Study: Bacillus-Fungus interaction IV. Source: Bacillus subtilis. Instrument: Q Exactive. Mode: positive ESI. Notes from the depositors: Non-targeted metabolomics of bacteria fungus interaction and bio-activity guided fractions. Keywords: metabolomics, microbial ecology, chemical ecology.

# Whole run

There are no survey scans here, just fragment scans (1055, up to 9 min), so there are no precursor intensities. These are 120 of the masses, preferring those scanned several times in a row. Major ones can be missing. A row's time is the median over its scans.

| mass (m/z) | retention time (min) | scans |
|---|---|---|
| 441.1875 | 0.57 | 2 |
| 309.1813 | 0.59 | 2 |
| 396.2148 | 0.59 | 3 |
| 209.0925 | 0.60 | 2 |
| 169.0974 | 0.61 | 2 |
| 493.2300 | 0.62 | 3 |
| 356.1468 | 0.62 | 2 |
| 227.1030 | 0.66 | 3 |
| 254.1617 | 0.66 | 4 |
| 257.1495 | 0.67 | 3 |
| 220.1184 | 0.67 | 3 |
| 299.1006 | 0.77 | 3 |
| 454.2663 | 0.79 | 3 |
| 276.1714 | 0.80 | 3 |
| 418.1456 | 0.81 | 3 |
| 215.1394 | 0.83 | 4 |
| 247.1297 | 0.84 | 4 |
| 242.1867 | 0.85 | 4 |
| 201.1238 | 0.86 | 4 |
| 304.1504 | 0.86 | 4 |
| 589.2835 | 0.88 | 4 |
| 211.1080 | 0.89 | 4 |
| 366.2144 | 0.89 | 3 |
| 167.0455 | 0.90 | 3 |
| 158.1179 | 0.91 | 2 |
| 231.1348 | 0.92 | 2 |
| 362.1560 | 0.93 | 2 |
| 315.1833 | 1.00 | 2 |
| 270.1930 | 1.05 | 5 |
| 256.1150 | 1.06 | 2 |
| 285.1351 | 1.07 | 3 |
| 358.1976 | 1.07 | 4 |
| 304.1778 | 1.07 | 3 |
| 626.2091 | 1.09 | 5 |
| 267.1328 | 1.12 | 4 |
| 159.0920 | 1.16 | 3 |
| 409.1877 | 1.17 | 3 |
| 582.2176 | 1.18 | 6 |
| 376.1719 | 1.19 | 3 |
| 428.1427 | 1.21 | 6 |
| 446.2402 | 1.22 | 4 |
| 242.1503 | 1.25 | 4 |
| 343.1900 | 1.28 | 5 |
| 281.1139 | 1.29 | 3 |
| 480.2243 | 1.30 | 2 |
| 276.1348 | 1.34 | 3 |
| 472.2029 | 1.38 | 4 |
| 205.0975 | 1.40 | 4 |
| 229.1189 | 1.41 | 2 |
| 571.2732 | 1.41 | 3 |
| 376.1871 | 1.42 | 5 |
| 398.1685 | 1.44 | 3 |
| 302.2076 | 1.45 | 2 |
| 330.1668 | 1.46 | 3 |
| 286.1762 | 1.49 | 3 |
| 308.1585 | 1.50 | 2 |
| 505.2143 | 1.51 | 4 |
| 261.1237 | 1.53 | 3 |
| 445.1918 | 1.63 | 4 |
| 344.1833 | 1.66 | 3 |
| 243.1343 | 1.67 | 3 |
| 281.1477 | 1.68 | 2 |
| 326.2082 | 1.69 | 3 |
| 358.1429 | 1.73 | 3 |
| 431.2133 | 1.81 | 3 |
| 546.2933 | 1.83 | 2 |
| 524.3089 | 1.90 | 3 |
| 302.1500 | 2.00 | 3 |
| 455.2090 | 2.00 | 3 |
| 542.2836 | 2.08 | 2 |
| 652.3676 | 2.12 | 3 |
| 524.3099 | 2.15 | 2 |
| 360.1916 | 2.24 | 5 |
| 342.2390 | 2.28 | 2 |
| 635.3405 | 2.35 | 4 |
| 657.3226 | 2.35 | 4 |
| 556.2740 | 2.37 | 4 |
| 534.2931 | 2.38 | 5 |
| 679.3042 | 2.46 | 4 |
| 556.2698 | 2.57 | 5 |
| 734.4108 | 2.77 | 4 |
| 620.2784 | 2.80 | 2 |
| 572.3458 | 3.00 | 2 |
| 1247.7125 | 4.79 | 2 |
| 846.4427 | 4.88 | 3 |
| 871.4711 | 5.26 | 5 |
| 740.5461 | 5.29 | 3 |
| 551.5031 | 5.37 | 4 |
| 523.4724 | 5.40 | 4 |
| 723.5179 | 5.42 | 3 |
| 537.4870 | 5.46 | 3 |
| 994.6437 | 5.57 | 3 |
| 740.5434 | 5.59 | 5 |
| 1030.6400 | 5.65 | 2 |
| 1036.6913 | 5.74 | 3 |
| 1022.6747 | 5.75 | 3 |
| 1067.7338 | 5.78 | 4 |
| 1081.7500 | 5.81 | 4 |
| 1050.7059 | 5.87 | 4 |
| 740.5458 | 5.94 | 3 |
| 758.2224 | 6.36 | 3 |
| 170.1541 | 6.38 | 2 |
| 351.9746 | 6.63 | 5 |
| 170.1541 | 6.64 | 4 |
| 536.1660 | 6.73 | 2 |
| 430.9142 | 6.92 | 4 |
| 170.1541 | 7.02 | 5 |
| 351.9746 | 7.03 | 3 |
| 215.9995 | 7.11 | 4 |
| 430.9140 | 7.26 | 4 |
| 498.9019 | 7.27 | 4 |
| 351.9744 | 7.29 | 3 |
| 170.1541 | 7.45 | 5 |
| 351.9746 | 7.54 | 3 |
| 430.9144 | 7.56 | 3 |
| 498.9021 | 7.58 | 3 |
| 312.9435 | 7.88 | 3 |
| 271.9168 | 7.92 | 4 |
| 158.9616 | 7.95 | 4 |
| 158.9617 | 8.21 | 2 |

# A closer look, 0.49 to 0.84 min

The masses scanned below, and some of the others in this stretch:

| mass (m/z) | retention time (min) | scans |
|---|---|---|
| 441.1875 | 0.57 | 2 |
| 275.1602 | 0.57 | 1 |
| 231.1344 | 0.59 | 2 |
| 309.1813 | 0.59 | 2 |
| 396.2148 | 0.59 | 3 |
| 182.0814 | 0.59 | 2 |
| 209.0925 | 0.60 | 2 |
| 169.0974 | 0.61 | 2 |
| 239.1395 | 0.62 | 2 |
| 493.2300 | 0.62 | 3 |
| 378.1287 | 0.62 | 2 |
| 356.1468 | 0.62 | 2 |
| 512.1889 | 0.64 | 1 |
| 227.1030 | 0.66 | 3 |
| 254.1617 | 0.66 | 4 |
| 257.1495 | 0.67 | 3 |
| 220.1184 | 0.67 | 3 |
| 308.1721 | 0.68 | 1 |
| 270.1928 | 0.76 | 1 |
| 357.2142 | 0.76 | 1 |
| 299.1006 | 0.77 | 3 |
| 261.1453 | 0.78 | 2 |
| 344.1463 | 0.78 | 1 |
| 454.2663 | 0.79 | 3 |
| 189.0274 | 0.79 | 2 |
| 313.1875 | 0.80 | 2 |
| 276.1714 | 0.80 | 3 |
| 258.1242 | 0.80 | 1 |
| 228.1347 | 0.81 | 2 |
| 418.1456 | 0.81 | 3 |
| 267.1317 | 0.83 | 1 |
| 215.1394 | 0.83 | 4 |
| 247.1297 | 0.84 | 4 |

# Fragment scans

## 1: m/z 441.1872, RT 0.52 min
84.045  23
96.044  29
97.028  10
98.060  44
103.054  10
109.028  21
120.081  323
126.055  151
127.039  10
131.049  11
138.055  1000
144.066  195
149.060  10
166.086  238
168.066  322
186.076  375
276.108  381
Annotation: C20H29N2O9+; most likely C20H28N2O9 as [M+H]+. No structure assigned. (p = 1.00).
Fragment ions: m/z 98.060 C5H8NO+ | m/z 120.081 C8H10N+ | m/z 126.055 C6H8NO2+ | m/z 138.055 C7H8NO2+ | m/z 144.066 C6H10NO3+ | m/z 166.086 C9H12NO2+ | m/z 168.066 C8H10NO3+ | m/z 186.076 C8H12NO4+ | m/z 276.108 C11H18NO7+

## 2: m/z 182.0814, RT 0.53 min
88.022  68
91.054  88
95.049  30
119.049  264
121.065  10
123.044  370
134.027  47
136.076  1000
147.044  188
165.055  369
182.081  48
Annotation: [M+H]+, C9H11NO3, NC(Cc1ccc(O)cc1)C(=O)O, Tyrosine [level 2].
Fragment ions: m/z 91.054 C7H7+ (loss of C2H5NO3) | m/z 95.049 C6H7O+ (loss of C3H5NO2) | m/z 119.049 C8H7O+ (loss of CH5NO2) | m/z 121.065 C8H9O+ (loss of CH3NO2) | m/z 123.044 C7H7O2+ (loss of C2H5NO) | m/z 136.076 C8H10NO+ (loss of CH2O2) | m/z 147.044 C9H7O2+ (loss of H2O + NH3) | m/z 165.055 C9H9O3+ (loss of NH3) | m/z 182.081 C9H12NO3+ (precursor)

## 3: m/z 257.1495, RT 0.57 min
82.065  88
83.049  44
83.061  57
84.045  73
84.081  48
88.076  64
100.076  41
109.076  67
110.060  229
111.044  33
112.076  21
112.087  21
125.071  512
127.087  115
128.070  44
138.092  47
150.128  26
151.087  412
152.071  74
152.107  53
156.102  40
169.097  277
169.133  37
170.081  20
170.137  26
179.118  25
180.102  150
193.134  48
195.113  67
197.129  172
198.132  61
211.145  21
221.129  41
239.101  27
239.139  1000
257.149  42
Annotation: Ion formula probably C12H21N2O4+. This ion alone may not settle the call. (p = 0.89).
Fragment ions: m/z 82.065 C5H8N+ | m/z 83.049 C5H7O+ | m/z 83.061 C4H7N2+ | m/z 84.045 C4H6NO+ | m/z 84.081 C5H10N+ | m/z 88.076 C4H10NO+ | m/z 100.076 C5H10NO+ | m/z 109.076 C6H9N2+ | m/z 110.060 C6H8NO+ | m/z 125.071 C6H9N2O+ | m/z 127.087 C6H11N2O+ | m/z 128.070 C6H10NO2+ | m/z 138.092 C8H12NO+ | m/z 151.087 C8H11N2O+ | m/z 152.071 C8H10NO2+ | m/z 152.107 C9H14NO+ | m/z 169.097 C8H13N2O2+ (loss of C4H8O2) | m/z 180.102 C10H14NO2+ (loss of C2H7NO2) | m/z 193.134 C11H17N2O+ (loss of CH2O2 + H2O) | m/z 195.113 C10H15N2O2+ (loss of C2H6O2) | m/z 197.129 C10H17N2O2+ (loss of C2H4O2) | m/z 221.129 C12H17N2O2+ (loss of 2 H2O) | m/z 239.139 C12H19N2O3+ (loss of H2O) | m/z 257.149 C12H21N2O4+ (precursor)

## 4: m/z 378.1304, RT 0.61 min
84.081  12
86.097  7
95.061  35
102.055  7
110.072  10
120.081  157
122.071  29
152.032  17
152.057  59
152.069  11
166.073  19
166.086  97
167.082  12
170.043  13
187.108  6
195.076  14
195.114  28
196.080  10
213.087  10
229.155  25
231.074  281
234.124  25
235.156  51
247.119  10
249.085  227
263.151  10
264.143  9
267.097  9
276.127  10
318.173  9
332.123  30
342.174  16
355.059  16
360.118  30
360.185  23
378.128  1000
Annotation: Ion C17H20N3O7+; neutral C17H19N3O7, RDBE 10; structure open.
Fragment ions: m/z 84.081 C5H10N+ | m/z 95.061 C5H7N2+ | m/z 120.081 C8H10N+ | m/z 122.071 C6H8N3+ | m/z 152.057 C7H8N2O2+• | m/z 166.086 C9H12NO2+ | m/z 167.082 C8H11N2O2+ | m/z 195.076 C9H11N2O3+ | m/z 195.114 C10H15N2O2+ | m/z 231.074 C9H13NO6+• | m/z 234.124 C12H16N3O2+ | m/z 332.123 C16H18N3O5+ (loss of CH2O2) | m/z 360.118 C17H18N3O6+ (loss of H2O) | m/z 378.128 C17H20N3O7+ (precursor)

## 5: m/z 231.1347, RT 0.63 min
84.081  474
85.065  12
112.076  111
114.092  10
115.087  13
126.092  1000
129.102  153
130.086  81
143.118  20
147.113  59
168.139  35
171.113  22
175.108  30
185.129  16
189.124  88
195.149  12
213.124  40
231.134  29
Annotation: Ion formula C10H19N2O4+; adduct and structure open. (p = 1.00).
Fragment ions: m/z 84.081 C5H10N+ | m/z 112.076 C6H10NO+ | m/z 126.092 C7H12NO+ | m/z 129.102 C6H13N2O+ | m/z 130.086 C6H12NO2+ | m/z 147.113 C6H15N2O2+ (loss of C4H4O2) | m/z 189.124 C8H17N2O3+ (loss of C2H2O) | m/z 231.134 C10H19N2O4+ (precursor)

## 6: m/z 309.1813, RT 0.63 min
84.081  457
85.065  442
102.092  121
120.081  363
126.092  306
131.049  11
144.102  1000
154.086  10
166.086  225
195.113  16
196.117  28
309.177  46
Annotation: Ion formula probably C16H25N2O4+. (p = 0.60).
Fragment ions: m/z 84.081 C5H10N+ | m/z 85.065 C5H9O+ | m/z 102.092 C5H12NO+ | m/z 120.081 C8H10N+ | m/z 126.092 C7H12NO+ | m/z 144.102 C7H14NO2+ | m/z 166.086 C9H12NO2+

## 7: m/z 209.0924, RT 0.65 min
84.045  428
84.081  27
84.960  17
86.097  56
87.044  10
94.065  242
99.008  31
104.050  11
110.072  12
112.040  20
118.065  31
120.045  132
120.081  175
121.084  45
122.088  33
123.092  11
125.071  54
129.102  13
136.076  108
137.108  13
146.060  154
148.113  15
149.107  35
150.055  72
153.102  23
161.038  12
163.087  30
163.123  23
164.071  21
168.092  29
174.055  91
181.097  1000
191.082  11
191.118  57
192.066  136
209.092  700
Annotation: Ion formula C10H13N2O3+; adduct and structure open. (p = 1.00).
Fragment ions: m/z 84.045 C4H6NO+ | m/z 94.065 C6H8N+ | m/z 120.045 C7H6NO+ (loss of C3H7NO2) | m/z 120.081 C8H10N+ (loss of C2H3NO3) | m/z 125.071 C6H9N2O+ (loss of C4H4O2) | m/z 136.076 C8H10NO+ (loss of C2H3NO2) | m/z 146.060 C9H8NO+ (loss of CH5NO2) | m/z 150.055 C8H8NO2+ (loss of C2H5NO) | m/z 174.055 C10H8NO2+ (loss of H2O + NH3) | m/z 181.097 C9H13N2O2+ (loss of CO) | m/z 192.066 C10H10NO3+ (loss of NH3) | m/z 209.092 C10H13N2O3+ (precursor)

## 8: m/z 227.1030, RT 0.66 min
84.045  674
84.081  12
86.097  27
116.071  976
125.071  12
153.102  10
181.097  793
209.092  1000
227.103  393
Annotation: Ion formula C10H15N2O4+; adduct and structure open. (p = 1.00).
Fragment ions: m/z 84.045 C4H6NO+ | m/z 116.071 C5H10NO2+ | m/z 181.097 C9H13N2O2+ (loss of CH2O2) | m/z 209.092 C10H13N2O3+ (loss of H2O) | m/z 227.103 C10H15N2O4+ (precursor)

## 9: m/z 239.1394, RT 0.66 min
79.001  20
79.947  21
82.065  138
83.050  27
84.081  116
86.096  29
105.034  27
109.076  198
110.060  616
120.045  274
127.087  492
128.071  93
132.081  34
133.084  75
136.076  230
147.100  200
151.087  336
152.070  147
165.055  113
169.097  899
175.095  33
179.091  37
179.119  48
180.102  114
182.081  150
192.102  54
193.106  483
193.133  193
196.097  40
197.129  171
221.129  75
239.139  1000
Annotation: Ion formula C12H19N2O3+; adduct and structure open. (p = 0.95).
Fragment ions: m/z 82.065 C5H8N+ | m/z 84.081 C5H10N+ | m/z 109.076 C6H9N2+ | m/z 110.060 C6H8NO+ | m/z 120.045 C7H6NO+ | m/z 127.087 C6H11N2O+ | m/z 128.071 C6H10NO2+ | m/z 136.076 C8H10NO+ | m/z 151.087 C8H11N2O+ (loss of C4H8O2) | m/z 152.070 C8H10NO2+ (loss of C4H9NO) | m/z 165.055 C9H9O3+ (loss of C3H10N2) | m/z 169.097 C8H13N2O2+ (loss of C4H6O) | m/z 179.119 C10H15N2O+ (loss of C2H4O2) | m/z 180.102 C10H14NO2+ (loss of C2H5NO) | m/z 182.081 C9H12NO3+ (loss of C3H7N) | m/z 192.102 C11H14NO2+ (loss of CH5NO) | m/z 193.133 C11H17N2O+ (loss of CH2O2) | m/z 196.097 C10H14NO3+ (loss of C2H5N) | m/z 197.129 C10H17N2O2+ (loss of C2H2O) | m/z 221.129 C12H17N2O2+ (loss of H2O) | m/z 239.139 C12H19N2O3+ (precursor)

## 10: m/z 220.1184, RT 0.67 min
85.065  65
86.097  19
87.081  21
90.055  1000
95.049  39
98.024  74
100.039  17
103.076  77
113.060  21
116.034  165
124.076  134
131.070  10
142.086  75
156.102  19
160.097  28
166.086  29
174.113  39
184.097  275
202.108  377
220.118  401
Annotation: [M+H]+ of pantothenic acid (C9H17NO5); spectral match. C(=O)(NCCC(=O)O)C(O)C(C)(C)CO.
Fragment ions: m/z 85.065 C5H9O+ | m/z 86.097 C5H12N+ | m/z 87.081 C5H11O+ | m/z 90.055 C3H8NO2+ | m/z 95.049 C6H7O+ | m/z 98.024 C4H4NO2+ | m/z 100.039 C4H6NO2+ | m/z 103.076 C5H11O2+ (piece *C(O)C(C)(C)CO) | m/z 113.060 C6H9O2+ | m/z 116.034 C4H6NO3+ (piece *C(=O)NCCC(=O)O) | m/z 124.076 C7H10NO+ | m/z 131.070 C6H11O3+ (piece *C(=O)C(O)C(C)(C)CO) | m/z 142.086 C7H12NO2+ (loss of C2H6O3) | m/z 156.102 C8H14NO2+ (loss of CH2O2 + H2O) | m/z 160.097 C7H14NO3+ (piece *CNC(=O)C(O)C(C)(C)CO) | m/z 166.086 C9H12NO2+ (loss of 3 H2O) | m/z 174.113 C8H16NO3+ (loss of CH2O2) | m/z 184.097 C9H14NO3+ (loss of 2 H2O) | m/z 202.108 C9H16NO4+ (loss of H2O) | m/z 220.118 C9H18NO5+ (precursor)

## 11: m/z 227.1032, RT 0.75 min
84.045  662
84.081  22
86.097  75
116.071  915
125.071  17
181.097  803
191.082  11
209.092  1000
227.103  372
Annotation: Ion formula C10H15N2O4+; adduct and structure open. (p = 1.00).
Fragment ions: m/z 84.045 C4H6NO+ | m/z 86.097 C5H12N+ | m/z 116.071 C5H10NO2+ | m/z 181.097 C9H13N2O2+ (loss of CH2O2) | m/z 209.092 C10H13N2O3+ (loss of H2O) | m/z 227.103 C10H15N2O4+ (precursor)

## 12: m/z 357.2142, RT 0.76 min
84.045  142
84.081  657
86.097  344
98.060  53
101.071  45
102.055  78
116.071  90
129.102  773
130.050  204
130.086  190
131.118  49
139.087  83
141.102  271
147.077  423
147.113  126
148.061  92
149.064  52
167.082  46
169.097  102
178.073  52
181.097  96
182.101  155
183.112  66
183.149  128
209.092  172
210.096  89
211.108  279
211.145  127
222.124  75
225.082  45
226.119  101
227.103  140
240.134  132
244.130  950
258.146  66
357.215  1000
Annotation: C16H29N4O5+; most likely C16H28N4O5 as [M+H]+. No structure assigned. (p = 0.96).
Fragment ions: m/z 84.045 C4H6NO+ | m/z 84.081 C5H10N+ | m/z 86.097 C5H12N+ | m/z 98.060 C5H8NO+ | m/z 101.071 C4H9N2O+ | m/z 102.055 C4H8NO2+ | m/z 116.071 C5H10NO2+ | m/z 129.102 C6H13N2O+ | m/z 130.050 C5H8NO3+ | m/z 130.086 C6H12NO2+ | m/z 131.118 C6H15N2O+ | m/z 139.087 C7H11N2O+ | m/z 141.102 C7H13N2O+ | m/z 147.077 C5H11N2O3+ | m/z 147.113 C6H15N2O2+ | m/z 148.061 C5H10NO4+ | m/z 167.082 C8H11N2O2+ | m/z 169.097 C8H13N2O2+ | m/z 181.097 C9H13N2O2+ | m/z 183.112 C9H15N2O2+ | m/z 183.149 C10H19N2O+ | m/z 209.092 C10H13N2O3+ | m/z 211.108 C10H15N2O3+ | m/z 211.145 C11H19N2O2+ | m/z 222.124 C11H16N3O2+ | m/z 226.119 C10H16N3O3+ | m/z 227.103 C10H15N2O4+ | m/z 240.134 C11H18N3O3+ | m/z 244.130 C10H18N3O4+ | m/z 258.146 C11H20N3O4+ (loss of C5H9NO) | m/z 357.215 C16H29N4O5+ (precursor)

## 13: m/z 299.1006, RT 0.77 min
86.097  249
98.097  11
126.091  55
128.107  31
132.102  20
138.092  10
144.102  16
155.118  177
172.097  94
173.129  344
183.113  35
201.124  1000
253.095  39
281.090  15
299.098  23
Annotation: C9H20N2O7P+; most likely C9H19N2O7P as [M+H]+. No structure assigned. (p = 0.99).
Fragment ions: m/z 86.097 C5H12N+ | m/z 126.091 C7H12NO+ | m/z 155.118 C8H15N2O+ | m/z 172.097 C8H14NO3+ | m/z 173.129 C8H17N2O2+ | m/z 201.124 C9H17N2O3+ (loss of H3PO4) | m/z 299.098 C9H20N2O7P+ (precursor)

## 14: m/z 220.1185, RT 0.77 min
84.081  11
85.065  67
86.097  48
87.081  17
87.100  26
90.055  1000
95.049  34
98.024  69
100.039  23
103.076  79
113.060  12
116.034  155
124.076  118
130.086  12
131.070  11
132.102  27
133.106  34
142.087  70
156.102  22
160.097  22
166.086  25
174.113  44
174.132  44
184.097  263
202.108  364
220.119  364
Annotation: Neutral formula C9H17NO5 ([M+H]+); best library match pantothenic acid, SMILES CC(C)(CO)C(O)C(=O)NCCC(=O)O.
Fragment ions: m/z 85.065 C5H9O+ | m/z 86.097 C5H12N+ | m/z 87.081 C5H11O+ | m/z 90.055 C3H8NO2+ | m/z 95.049 C6H7O+ | m/z 98.024 C4H4NO2+ | m/z 100.039 C4H6NO2+ | m/z 103.076 C5H11O2+ (piece *C(O)C(C)(C)CO) | m/z 113.060 C6H9O2+ | m/z 116.034 C4H6NO3+ (piece *C(=O)NCCC(=O)O) | m/z 124.076 C7H10NO+ | m/z 131.070 C6H11O3+ (piece *C(=O)C(O)C(C)(C)CO) | m/z 142.087 C7H12NO2+ (loss of C2H6O3) | m/z 156.102 C8H14NO2+ (loss of CH2O2 + H2O) | m/z 160.097 C7H14NO3+ (piece *CNC(=O)C(O)C(C)(C)CO) | m/z 166.086 C9H12NO2+ (loss of 3 H2O) | m/z 174.113 C8H16NO3+ (loss of CH2O2) | m/z 184.097 C9H14NO3+ (loss of 2 H2O) | m/z 202.108 C9H16NO4+ (loss of H2O) | m/z 220.119 C9H18NO5+ (precursor)

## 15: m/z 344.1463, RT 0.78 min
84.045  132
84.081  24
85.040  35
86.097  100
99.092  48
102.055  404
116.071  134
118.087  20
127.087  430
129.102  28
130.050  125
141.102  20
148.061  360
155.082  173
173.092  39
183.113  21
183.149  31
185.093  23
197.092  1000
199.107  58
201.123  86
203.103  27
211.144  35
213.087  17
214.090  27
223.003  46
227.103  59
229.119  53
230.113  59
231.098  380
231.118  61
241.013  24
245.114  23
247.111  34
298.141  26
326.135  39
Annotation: C14H22N3O7+; most likely C14H21N3O7 as [M+H]+. No structure assigned. (p = 0.95).
Fragment ions: m/z 84.045 C4H6NO+ | m/z 86.097 C5H12N+ | m/z 99.092 C5H11N2+ | m/z 102.055 C4H8NO2+ | m/z 116.071 C5H10NO2+ | m/z 127.087 C6H11N2O+ | m/z 130.050 C5H8NO3+ | m/z 148.061 C5H10NO4+ | m/z 155.082 C7H11N2O2+ | m/z 197.092 C9H13N2O3+ | m/z 199.107 C9H15N2O3+ | m/z 201.123 C9H17N2O3+ | m/z 227.103 C10H15N2O4+ | m/z 229.119 C10H17N2O4+ | m/z 230.113 C9H16N3O4+ | m/z 231.098 C9H15N2O5+

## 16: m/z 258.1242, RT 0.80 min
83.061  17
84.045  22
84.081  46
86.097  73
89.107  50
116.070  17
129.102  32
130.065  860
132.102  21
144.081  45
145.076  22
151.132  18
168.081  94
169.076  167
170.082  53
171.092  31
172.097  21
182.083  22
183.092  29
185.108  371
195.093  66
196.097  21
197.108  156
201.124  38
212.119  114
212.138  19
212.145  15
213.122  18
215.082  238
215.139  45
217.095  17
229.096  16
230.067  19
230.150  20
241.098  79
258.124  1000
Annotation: C14H16N3O2+; most likely C14H15N3O2 as [M+H]+. No structure assigned. (p = 0.82).
Fragment ions: m/z 84.081 C5H10N+ | m/z 130.065 C9H8N+ | m/z 144.081 C10H10N+ | m/z 168.081 C12H10N+ (loss of C2H6N2O2) | m/z 169.076 C11H9N2+ (loss of C3H7NO2) | m/z 185.108 C12H13N2+ (loss of C2H3NO2) | m/z 197.108 C13H13N2+ (loss of CH3NO2) | m/z 212.119 C13H14N3+ (loss of CH2O2) | m/z 215.082 C12H11N2O2+ (loss of C2H5N) | m/z 241.098 C14H13N2O2+ (loss of NH3) | m/z 258.124 C14H16N3O2+ (precursor)

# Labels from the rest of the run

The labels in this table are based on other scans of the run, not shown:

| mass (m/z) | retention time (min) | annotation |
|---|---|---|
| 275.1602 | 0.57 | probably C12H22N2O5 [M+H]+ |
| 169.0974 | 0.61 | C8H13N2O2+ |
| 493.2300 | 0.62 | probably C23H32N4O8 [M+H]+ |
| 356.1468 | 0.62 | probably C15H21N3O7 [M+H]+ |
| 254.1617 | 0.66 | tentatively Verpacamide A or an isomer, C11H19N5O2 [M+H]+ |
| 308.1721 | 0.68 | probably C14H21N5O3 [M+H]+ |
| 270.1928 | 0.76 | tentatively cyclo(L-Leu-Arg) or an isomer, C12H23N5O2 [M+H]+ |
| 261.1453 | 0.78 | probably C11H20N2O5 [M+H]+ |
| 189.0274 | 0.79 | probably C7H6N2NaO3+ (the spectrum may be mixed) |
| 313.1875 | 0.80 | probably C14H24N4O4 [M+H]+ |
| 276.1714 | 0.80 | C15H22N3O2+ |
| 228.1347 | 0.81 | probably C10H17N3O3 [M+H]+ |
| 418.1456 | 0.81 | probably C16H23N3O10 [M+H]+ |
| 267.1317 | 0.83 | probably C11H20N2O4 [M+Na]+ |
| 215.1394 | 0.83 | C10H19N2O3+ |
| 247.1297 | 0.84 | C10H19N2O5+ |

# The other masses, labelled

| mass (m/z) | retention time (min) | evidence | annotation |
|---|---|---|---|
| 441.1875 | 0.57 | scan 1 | probably C20H28N2O9 [M+H]+ |
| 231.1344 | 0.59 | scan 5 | C10H19N2O4+ |
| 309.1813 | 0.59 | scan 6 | tentatively C16H25N2O4+ |
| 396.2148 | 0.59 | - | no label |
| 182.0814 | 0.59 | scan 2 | putatively Tyrosine, C9H11NO3 [M+H]+ |
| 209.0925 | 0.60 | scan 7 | C10H13N2O3+ |
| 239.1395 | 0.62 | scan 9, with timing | probably [M+H-2H2O]+ of the molecule that gives 275.1602 (C12H22N2O5) |
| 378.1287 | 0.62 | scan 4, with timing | C17H20N3O7+, though it may just be [M+Na]+ of the molecule that gives 356.1468 (C15H21N3O7) |
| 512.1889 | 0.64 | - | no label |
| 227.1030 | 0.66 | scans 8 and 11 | C10H15N2O4+ |
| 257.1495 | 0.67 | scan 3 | tentatively C12H21N2O4+ |
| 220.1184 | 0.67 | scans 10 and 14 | putatively pantothenic acid, C9H17NO5 [M+H]+ |
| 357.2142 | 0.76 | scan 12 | probably C16H28N4O5 [M+H]+ |
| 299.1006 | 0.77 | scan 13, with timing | probably C9H19N2O7P [M+H]+, though it may just be [M+K]+ of the molecule that gives 261.1453 (C11H20N2O5) |
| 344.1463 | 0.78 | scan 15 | probably C14H21N3O7 [M+H]+ |
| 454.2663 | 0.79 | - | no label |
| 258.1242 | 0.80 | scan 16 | probably C14H15N3O2 [M+H]+ |

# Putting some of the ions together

- At 0.57 min, 2 masses probably come from one molecule, C12H22N2O5: 275.1602 [M+H]+ and 239.1395 [M+H-2H2O]+.